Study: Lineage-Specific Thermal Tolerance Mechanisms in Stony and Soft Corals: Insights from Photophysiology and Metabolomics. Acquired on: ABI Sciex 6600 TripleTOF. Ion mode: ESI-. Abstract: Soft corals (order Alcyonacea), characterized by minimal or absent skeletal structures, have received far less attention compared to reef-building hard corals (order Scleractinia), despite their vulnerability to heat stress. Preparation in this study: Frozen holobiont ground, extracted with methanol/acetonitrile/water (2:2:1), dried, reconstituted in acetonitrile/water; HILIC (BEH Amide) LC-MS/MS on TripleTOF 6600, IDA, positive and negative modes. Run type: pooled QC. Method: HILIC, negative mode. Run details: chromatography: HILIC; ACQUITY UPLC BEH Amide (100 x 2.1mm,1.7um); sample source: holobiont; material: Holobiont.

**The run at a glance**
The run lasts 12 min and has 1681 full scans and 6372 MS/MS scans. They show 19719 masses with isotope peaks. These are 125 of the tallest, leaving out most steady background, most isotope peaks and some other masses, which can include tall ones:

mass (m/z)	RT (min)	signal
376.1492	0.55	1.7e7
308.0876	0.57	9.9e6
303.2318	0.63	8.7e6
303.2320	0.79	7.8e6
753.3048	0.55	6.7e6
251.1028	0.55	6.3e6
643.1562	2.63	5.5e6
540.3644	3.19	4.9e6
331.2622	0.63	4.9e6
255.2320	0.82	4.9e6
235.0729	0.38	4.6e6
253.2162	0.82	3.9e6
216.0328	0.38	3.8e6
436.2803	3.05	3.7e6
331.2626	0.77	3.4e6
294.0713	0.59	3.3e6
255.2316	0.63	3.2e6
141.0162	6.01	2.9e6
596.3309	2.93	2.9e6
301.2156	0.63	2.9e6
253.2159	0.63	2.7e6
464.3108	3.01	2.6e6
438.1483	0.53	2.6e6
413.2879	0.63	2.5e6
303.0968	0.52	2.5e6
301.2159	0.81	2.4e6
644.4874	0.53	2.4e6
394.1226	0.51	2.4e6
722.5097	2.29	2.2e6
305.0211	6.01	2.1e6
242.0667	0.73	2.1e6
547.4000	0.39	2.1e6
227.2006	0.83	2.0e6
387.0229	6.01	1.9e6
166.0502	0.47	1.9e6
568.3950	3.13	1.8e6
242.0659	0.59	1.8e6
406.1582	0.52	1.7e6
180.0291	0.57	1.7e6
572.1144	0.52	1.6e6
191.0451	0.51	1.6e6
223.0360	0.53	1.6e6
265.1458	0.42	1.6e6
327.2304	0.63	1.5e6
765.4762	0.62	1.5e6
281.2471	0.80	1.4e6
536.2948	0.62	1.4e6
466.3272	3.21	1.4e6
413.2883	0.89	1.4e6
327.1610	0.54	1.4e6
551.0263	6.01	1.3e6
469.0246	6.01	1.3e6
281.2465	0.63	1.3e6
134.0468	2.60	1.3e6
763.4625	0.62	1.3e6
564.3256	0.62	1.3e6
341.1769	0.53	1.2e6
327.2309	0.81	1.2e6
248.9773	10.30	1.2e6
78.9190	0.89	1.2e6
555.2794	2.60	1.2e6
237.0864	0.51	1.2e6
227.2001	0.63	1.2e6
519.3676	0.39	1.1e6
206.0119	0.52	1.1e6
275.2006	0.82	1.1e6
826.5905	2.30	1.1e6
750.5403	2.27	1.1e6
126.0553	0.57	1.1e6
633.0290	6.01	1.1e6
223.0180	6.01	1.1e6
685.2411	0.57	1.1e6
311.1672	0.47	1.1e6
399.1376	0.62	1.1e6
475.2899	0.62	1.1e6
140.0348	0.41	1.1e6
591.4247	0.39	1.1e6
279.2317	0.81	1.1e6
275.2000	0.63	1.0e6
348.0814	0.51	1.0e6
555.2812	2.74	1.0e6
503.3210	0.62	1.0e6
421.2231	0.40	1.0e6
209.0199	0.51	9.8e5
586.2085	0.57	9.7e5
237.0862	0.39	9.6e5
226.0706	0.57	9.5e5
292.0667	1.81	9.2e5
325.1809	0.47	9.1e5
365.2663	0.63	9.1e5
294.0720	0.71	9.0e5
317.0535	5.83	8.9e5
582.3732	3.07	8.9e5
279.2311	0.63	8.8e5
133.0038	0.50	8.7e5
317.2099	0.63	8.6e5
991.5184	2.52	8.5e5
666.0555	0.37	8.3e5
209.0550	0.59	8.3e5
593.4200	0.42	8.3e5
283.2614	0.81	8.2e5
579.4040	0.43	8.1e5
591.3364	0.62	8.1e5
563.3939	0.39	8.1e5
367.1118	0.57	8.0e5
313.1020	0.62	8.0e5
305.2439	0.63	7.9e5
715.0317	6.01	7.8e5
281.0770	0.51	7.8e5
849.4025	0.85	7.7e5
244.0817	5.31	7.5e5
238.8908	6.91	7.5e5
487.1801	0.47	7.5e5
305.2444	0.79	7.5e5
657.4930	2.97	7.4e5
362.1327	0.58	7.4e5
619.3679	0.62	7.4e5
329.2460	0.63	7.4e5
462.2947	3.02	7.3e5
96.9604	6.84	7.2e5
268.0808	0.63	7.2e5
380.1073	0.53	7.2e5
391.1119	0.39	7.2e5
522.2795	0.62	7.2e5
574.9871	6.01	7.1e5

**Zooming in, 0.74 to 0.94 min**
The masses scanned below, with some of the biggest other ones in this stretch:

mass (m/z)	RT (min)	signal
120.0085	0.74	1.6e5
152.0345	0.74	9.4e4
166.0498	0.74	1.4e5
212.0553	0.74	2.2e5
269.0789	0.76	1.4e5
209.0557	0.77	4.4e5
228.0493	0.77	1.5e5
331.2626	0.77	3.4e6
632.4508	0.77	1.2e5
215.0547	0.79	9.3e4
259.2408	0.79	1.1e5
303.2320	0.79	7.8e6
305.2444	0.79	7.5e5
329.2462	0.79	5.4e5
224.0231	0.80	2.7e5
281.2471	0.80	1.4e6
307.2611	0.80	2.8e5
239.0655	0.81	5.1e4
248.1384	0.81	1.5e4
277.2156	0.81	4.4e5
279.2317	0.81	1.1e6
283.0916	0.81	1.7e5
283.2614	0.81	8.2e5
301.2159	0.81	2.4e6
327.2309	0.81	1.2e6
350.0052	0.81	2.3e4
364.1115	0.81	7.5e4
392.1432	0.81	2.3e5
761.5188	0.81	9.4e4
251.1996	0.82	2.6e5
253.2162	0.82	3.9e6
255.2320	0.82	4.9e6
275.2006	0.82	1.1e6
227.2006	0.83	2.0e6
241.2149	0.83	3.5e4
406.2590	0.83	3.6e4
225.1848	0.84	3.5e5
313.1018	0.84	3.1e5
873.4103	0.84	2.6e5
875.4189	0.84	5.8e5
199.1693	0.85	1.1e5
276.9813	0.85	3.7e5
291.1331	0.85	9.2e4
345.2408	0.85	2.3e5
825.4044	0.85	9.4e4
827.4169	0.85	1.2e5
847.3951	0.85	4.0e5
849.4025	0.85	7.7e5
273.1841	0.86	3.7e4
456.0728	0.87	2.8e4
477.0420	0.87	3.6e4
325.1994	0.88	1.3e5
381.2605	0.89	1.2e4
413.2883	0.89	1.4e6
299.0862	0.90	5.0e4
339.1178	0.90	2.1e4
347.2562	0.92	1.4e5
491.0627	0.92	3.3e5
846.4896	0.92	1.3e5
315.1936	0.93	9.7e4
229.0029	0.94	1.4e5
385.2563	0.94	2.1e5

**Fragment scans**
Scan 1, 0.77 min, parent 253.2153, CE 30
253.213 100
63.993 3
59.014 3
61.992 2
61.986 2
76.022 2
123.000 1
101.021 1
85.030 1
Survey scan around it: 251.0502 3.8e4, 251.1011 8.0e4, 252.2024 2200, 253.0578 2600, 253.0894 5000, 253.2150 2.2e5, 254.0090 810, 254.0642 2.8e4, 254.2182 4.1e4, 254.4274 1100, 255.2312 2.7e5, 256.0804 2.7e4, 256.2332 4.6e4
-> By mass alone: 85.030 C4H5O2-, 59.014 C2H3O2-.

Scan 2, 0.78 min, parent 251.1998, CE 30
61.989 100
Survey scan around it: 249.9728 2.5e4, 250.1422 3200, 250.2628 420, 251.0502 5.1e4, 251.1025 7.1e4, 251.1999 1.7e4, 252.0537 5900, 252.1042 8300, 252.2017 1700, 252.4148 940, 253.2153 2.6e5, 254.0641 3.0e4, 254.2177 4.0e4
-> Ion formula C16H27O2-; adduct and structure open. May be an in-source fragment. Much of the strong signal is not assigned to this ion. The spectrum may be mixed.

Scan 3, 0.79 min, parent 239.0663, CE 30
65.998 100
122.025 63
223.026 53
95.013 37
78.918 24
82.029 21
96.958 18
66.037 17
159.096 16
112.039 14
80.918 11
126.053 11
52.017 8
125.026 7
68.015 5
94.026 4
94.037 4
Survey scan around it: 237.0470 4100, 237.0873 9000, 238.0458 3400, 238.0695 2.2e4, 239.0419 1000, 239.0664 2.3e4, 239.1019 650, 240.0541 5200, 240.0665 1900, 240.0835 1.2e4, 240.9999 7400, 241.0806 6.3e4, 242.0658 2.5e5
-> Ion formula probably C10H11N2O5-. Another ion of the same compound would help confirm this. (p = 0.83).
Fragment ions:
125.026 C6H5O3-
122.025 C6H4NO2-
112.039 C5H6NO2-
95.013 C5H3O2-
82.029 C4H4NO-
68.015 C3H2NO-
66.037 C4H4N-
65.998 C3NO-

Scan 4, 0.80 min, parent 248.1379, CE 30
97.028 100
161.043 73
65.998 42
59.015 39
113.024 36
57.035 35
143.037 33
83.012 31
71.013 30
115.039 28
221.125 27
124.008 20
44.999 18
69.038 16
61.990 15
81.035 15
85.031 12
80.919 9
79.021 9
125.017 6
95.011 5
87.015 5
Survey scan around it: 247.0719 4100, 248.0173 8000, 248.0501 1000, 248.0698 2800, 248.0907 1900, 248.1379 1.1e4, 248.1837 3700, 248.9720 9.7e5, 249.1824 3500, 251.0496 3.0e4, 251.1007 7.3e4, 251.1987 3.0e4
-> By mass alone: 85.031 C4H5O2-, 71.013 C3H3O2-, 59.015 C2H3O2-, 57.035 C3H5O-. The spectrum may be mixed.

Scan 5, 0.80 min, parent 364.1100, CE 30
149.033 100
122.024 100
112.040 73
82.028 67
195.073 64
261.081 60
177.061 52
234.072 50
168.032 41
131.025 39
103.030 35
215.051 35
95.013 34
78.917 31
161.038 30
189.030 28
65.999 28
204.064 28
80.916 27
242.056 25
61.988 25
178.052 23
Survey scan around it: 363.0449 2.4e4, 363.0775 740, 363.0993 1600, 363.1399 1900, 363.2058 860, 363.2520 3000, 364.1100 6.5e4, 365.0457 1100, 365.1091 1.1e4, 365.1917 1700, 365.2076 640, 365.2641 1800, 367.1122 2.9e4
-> Formula candidates: C13H23N3O5PS-, score 0.09.

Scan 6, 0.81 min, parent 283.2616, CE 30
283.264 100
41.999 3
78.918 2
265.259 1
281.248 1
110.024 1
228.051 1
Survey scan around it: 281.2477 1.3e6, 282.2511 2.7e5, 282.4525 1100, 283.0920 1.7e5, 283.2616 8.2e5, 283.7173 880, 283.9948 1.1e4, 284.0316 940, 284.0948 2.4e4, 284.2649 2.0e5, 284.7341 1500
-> Ion formula C18H35O2-; adduct and structure open. A better scan would help confirm this.

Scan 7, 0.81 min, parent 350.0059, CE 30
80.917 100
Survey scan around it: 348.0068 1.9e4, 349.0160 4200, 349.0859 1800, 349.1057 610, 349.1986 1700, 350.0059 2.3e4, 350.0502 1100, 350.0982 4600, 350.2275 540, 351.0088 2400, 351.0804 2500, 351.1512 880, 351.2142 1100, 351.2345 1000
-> Reads as inorganic or metal-containing ion. A better scan would help confirm this. (p = 0.78)

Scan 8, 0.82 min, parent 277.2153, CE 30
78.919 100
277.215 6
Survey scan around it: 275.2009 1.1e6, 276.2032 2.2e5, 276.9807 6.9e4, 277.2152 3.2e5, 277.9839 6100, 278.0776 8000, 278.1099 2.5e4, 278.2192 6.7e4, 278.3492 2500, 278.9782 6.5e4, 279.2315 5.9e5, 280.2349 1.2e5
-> Ion formula C16H30NaO2-; adduct and structure open. Another ion of the same compound would help confirm this. Much of the strong signal is not assigned to this ion.

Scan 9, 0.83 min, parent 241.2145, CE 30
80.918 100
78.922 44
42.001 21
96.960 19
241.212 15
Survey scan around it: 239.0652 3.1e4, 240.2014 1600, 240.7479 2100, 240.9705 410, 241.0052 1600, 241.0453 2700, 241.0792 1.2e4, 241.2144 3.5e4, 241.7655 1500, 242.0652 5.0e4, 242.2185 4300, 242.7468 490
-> Ion formula C15H29O2-; adduct and structure open. A better scan would help confirm this. Much of the strong signal is not assigned to this ion.

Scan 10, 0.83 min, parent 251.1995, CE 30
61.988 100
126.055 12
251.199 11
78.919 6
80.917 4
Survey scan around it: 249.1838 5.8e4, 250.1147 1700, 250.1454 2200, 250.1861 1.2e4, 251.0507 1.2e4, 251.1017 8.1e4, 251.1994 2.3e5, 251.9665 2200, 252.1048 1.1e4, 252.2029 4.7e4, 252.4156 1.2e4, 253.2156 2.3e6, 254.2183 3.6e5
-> Ion formula probably C16H27O2-. A better scan would help confirm this. Much of the strong signal is not assigned to this ion.

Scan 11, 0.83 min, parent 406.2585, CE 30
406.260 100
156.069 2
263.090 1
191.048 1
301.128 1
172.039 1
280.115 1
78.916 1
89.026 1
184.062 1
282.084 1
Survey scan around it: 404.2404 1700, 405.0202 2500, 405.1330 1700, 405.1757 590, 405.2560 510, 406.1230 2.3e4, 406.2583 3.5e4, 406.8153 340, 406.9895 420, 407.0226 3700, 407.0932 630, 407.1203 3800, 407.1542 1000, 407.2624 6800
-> Ion formula C20H40NO5S-; adduct and structure open. A better scan would help confirm this.

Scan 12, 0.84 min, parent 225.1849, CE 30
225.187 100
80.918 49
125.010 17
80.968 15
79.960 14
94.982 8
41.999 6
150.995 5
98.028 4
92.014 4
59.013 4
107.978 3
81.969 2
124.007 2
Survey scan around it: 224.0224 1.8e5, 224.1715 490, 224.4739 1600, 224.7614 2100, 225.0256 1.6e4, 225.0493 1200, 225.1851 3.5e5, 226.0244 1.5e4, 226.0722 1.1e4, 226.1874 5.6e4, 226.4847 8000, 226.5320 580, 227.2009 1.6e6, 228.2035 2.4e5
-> Ion formula probably C14H25O2-.

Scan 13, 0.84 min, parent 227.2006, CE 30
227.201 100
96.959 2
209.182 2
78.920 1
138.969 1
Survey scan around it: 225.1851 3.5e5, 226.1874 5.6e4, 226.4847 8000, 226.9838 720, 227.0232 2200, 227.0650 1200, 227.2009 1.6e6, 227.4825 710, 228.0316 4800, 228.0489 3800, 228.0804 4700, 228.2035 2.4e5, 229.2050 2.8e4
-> Ion formula probably C14H27O2-.

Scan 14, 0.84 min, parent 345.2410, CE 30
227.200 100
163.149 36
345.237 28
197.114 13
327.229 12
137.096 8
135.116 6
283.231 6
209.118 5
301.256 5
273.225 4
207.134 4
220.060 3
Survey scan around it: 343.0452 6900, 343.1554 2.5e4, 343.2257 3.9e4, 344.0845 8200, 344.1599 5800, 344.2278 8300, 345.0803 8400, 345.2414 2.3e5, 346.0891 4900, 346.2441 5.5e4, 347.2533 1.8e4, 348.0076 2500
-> C22H33O3-; most likely C22H34O3 as [M-H]-. No structure assigned. (p = 0.77).
Fragment ions:
327.229 C22H31O2- loss of H2O
301.256 C21H33O- loss of CO2
273.225 C19H29O- loss of C3H4O2
227.200 C14H27O2-
209.118 C12H17O3-
163.149 C12H19-
137.096 C9H13O-

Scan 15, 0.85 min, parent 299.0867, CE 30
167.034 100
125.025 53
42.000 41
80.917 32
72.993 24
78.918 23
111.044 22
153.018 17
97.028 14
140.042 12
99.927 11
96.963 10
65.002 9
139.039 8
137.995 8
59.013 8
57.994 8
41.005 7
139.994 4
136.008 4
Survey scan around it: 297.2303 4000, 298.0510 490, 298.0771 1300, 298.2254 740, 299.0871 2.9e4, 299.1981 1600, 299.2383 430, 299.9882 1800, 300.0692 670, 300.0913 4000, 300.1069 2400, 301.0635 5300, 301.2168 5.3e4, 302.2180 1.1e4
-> Formula candidates: C12H15N2O7-, score 0.64. The first would be C12H16N2O7 as [M-H]-. Under C12H15N2O7-: peaks explained: 167.034 C8H7O4-, 153.018 C7H5O4-, 139.039 C7H7O3-, 125.025 C6H5O3-, 111.044 C6H7O2-, 97.028 C5H5O2-, 72.993 C2HO3-, 65.002 C4HO-, 59.013 C2H3O2-, 57.994 CNO2-, 42.000 CNO-, 41.005 C2HO-.

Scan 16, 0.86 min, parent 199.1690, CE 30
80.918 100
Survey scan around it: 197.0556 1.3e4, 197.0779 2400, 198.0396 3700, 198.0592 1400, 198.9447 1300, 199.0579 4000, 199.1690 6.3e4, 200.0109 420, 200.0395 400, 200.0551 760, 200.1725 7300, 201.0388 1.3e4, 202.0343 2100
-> Ion formula probably C12H23O2-. A better scan would help confirm this. Much of the strong signal is not assigned to this ion.

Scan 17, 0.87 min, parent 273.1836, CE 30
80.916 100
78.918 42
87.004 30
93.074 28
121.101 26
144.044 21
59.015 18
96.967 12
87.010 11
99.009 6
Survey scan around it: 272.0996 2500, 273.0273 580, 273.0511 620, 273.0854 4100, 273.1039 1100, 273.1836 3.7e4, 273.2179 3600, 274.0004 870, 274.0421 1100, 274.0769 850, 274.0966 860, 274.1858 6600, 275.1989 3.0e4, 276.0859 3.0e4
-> Ion formula probably C18H25O2-. Another ion of the same compound would help confirm this. Much of the strong signal is not assigned to this ion.

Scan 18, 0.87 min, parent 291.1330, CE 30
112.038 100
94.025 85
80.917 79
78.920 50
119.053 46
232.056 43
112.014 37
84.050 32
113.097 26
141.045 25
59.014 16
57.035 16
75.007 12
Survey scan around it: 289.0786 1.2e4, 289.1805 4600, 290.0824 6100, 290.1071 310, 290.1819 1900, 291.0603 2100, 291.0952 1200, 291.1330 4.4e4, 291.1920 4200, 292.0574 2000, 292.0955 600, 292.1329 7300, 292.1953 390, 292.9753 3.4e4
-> By mass alone: 75.007 C2H3O3-, 59.014 C2H3O2-, 57.035 C3H5O-.

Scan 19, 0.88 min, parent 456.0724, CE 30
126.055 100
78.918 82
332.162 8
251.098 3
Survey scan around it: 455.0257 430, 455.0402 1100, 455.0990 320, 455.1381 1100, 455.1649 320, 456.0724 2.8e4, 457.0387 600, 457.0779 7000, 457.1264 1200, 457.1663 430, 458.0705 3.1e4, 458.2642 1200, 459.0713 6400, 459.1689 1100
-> Formula candidates: C23H24BrNO2P-, score 0.15.

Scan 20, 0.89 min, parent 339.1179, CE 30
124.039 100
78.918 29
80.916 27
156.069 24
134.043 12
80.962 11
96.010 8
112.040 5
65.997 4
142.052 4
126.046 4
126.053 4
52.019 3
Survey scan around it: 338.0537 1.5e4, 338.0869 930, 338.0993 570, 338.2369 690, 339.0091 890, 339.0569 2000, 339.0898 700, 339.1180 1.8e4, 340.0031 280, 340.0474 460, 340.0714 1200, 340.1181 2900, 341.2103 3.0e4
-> Ion formula probably C15H19N2O7-. (p = 0.51).
Fragment ions:
124.039 C6H6NO2-
112.040 C5H6NO2-
96.010 C4H2NO2-
65.997 C3NO-

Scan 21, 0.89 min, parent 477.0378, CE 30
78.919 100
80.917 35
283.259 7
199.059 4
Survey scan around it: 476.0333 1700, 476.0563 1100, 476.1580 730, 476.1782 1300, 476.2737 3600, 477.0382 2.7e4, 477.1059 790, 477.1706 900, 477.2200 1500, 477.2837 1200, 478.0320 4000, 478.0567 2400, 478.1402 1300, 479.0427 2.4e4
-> Reads as inorganic or metal-containing ion. (p = 0.80)

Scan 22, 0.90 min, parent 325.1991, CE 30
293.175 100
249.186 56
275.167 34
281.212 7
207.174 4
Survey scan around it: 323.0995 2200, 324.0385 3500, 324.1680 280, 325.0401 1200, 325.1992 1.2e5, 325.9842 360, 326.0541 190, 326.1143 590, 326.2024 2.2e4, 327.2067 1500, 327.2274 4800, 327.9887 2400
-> C18H29O5-; most likely C18H30O5 as [M-H]-. No structure assigned. (p = 0.99).
Possible structures for C18H30O5 [M-H]- (probability):
11-(2-methoxy-3,4-dimethyl-5-oxofuran-2-yl)undecanoic acid, COC1(CCCCCCCCCCC(=O)O)OC(=O)C(C)=C1C, p=19%
COC(=O)CCCCCCCCCCC1(O)OC(=O)C(C)=C1C, p=5%
CCC=C(C)C=CCCCC1(OC)CC(C)C(CC(=O)O)OO1, p=3%
none of these, p=73%
Fragment ions:
293.175 C17H25O4- loss of CH4O
281.212 C17H29O3- loss of CO2
275.167 C17H23O3-
249.186 C16H25O2- loss of C2H4O3
207.174 C14H23O-

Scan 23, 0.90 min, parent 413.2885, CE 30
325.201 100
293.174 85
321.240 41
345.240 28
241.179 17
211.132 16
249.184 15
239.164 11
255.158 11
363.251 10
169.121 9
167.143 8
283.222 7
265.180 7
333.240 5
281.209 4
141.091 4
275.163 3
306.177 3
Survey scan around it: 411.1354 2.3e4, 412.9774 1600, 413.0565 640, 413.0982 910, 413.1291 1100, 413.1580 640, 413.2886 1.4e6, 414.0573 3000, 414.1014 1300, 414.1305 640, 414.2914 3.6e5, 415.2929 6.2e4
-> Ion formula probably C23H41O6-. (p = 0.59).
Fragment ions:
363.251 C22H35O4-
345.240 C22H33O3-
333.240 C21H33O3-
325.201 C18H29O5- loss of C5H12O
321.240 C20H33O3- loss of C3H8O3
265.180 C16H25O3-
255.158 C14H23O4-
249.184 C16H25O2-
241.179 C14H25O3-
239.164 C14H23O3-
211.132 C12H19O3-
169.121 C10H17O2-
167.143 C11H19O-

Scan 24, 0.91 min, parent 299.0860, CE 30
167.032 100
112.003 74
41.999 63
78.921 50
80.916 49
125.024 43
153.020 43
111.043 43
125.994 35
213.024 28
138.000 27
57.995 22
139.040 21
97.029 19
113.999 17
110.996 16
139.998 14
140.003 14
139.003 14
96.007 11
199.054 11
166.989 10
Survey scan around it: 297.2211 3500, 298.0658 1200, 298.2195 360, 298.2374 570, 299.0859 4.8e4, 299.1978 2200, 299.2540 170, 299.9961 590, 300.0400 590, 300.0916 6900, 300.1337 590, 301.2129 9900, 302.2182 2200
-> Mass differences fit C8H13NO5 to 96.007. By mass alone: 112.003 C4H2NO3-.

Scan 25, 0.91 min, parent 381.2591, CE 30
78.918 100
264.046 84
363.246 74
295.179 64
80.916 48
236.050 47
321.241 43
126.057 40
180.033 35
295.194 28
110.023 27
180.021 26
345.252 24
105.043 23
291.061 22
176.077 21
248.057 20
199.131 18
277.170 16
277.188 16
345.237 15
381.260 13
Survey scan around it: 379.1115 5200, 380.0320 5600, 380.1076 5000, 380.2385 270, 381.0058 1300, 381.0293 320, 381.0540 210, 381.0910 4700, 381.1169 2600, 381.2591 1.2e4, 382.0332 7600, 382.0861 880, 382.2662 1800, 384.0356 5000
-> Ion formula probably C22H37O5-. A better scan would help confirm this. Much of the strong signal is not assigned to this ion.

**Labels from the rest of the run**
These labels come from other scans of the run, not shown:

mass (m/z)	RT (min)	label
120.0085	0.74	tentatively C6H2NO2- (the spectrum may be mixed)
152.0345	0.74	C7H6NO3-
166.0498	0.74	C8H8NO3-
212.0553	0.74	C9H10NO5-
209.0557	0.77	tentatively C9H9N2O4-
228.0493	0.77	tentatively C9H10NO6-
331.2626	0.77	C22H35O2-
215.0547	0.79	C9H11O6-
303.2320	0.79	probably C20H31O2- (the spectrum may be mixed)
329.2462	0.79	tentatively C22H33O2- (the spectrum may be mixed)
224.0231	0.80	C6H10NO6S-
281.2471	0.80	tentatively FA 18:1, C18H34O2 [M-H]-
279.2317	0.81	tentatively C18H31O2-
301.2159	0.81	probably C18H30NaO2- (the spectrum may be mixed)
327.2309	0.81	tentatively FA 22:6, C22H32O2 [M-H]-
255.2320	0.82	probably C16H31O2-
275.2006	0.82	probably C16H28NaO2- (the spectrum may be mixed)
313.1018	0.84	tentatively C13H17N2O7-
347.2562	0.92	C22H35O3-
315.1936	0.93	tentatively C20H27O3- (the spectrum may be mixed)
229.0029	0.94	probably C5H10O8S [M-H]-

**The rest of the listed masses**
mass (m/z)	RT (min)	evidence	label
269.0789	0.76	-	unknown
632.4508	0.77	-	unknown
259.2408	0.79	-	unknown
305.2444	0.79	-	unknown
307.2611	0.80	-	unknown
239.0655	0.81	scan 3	tentatively C10H11N2O5-
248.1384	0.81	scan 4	unknown
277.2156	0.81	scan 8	probably C16H30NaO2- (the spectrum may be mixed)
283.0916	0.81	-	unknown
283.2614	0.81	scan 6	probably C18H35O2-
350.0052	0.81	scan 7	probably an inorganic or metal-containing ion
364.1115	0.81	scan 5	unknown
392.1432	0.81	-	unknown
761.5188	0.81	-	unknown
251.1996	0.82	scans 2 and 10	probably C16H27O2- (the spectrum may be mixed)
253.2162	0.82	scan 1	unknown
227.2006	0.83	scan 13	tentatively C14H27O2-
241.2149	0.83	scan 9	probably C15H29O2- (the spectrum may be mixed)
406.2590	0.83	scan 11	probably C20H40NO5S-
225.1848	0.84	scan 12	tentatively C14H25O2-
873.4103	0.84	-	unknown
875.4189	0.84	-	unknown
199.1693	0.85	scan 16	tentatively C12H23O2- (the spectrum may be mixed)
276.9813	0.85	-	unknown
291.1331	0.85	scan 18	unknown
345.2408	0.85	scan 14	probably C22H34O3 [M-H]-
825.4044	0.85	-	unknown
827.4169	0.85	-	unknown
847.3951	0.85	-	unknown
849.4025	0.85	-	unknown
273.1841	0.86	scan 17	tentatively C18H25O2- (the spectrum may be mixed)
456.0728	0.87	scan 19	unknown
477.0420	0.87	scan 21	probably an inorganic or metal-containing ion
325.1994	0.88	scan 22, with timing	C18H29O5-, probably an in-source fragment of the molecule that gives 413.2883 (tentatively C23H41O6-)
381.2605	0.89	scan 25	tentatively C22H37O5- (the spectrum may be mixed)
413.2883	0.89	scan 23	tentatively C23H41O6-
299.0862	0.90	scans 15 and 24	unknown
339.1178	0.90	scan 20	tentatively C15H19N2O7-
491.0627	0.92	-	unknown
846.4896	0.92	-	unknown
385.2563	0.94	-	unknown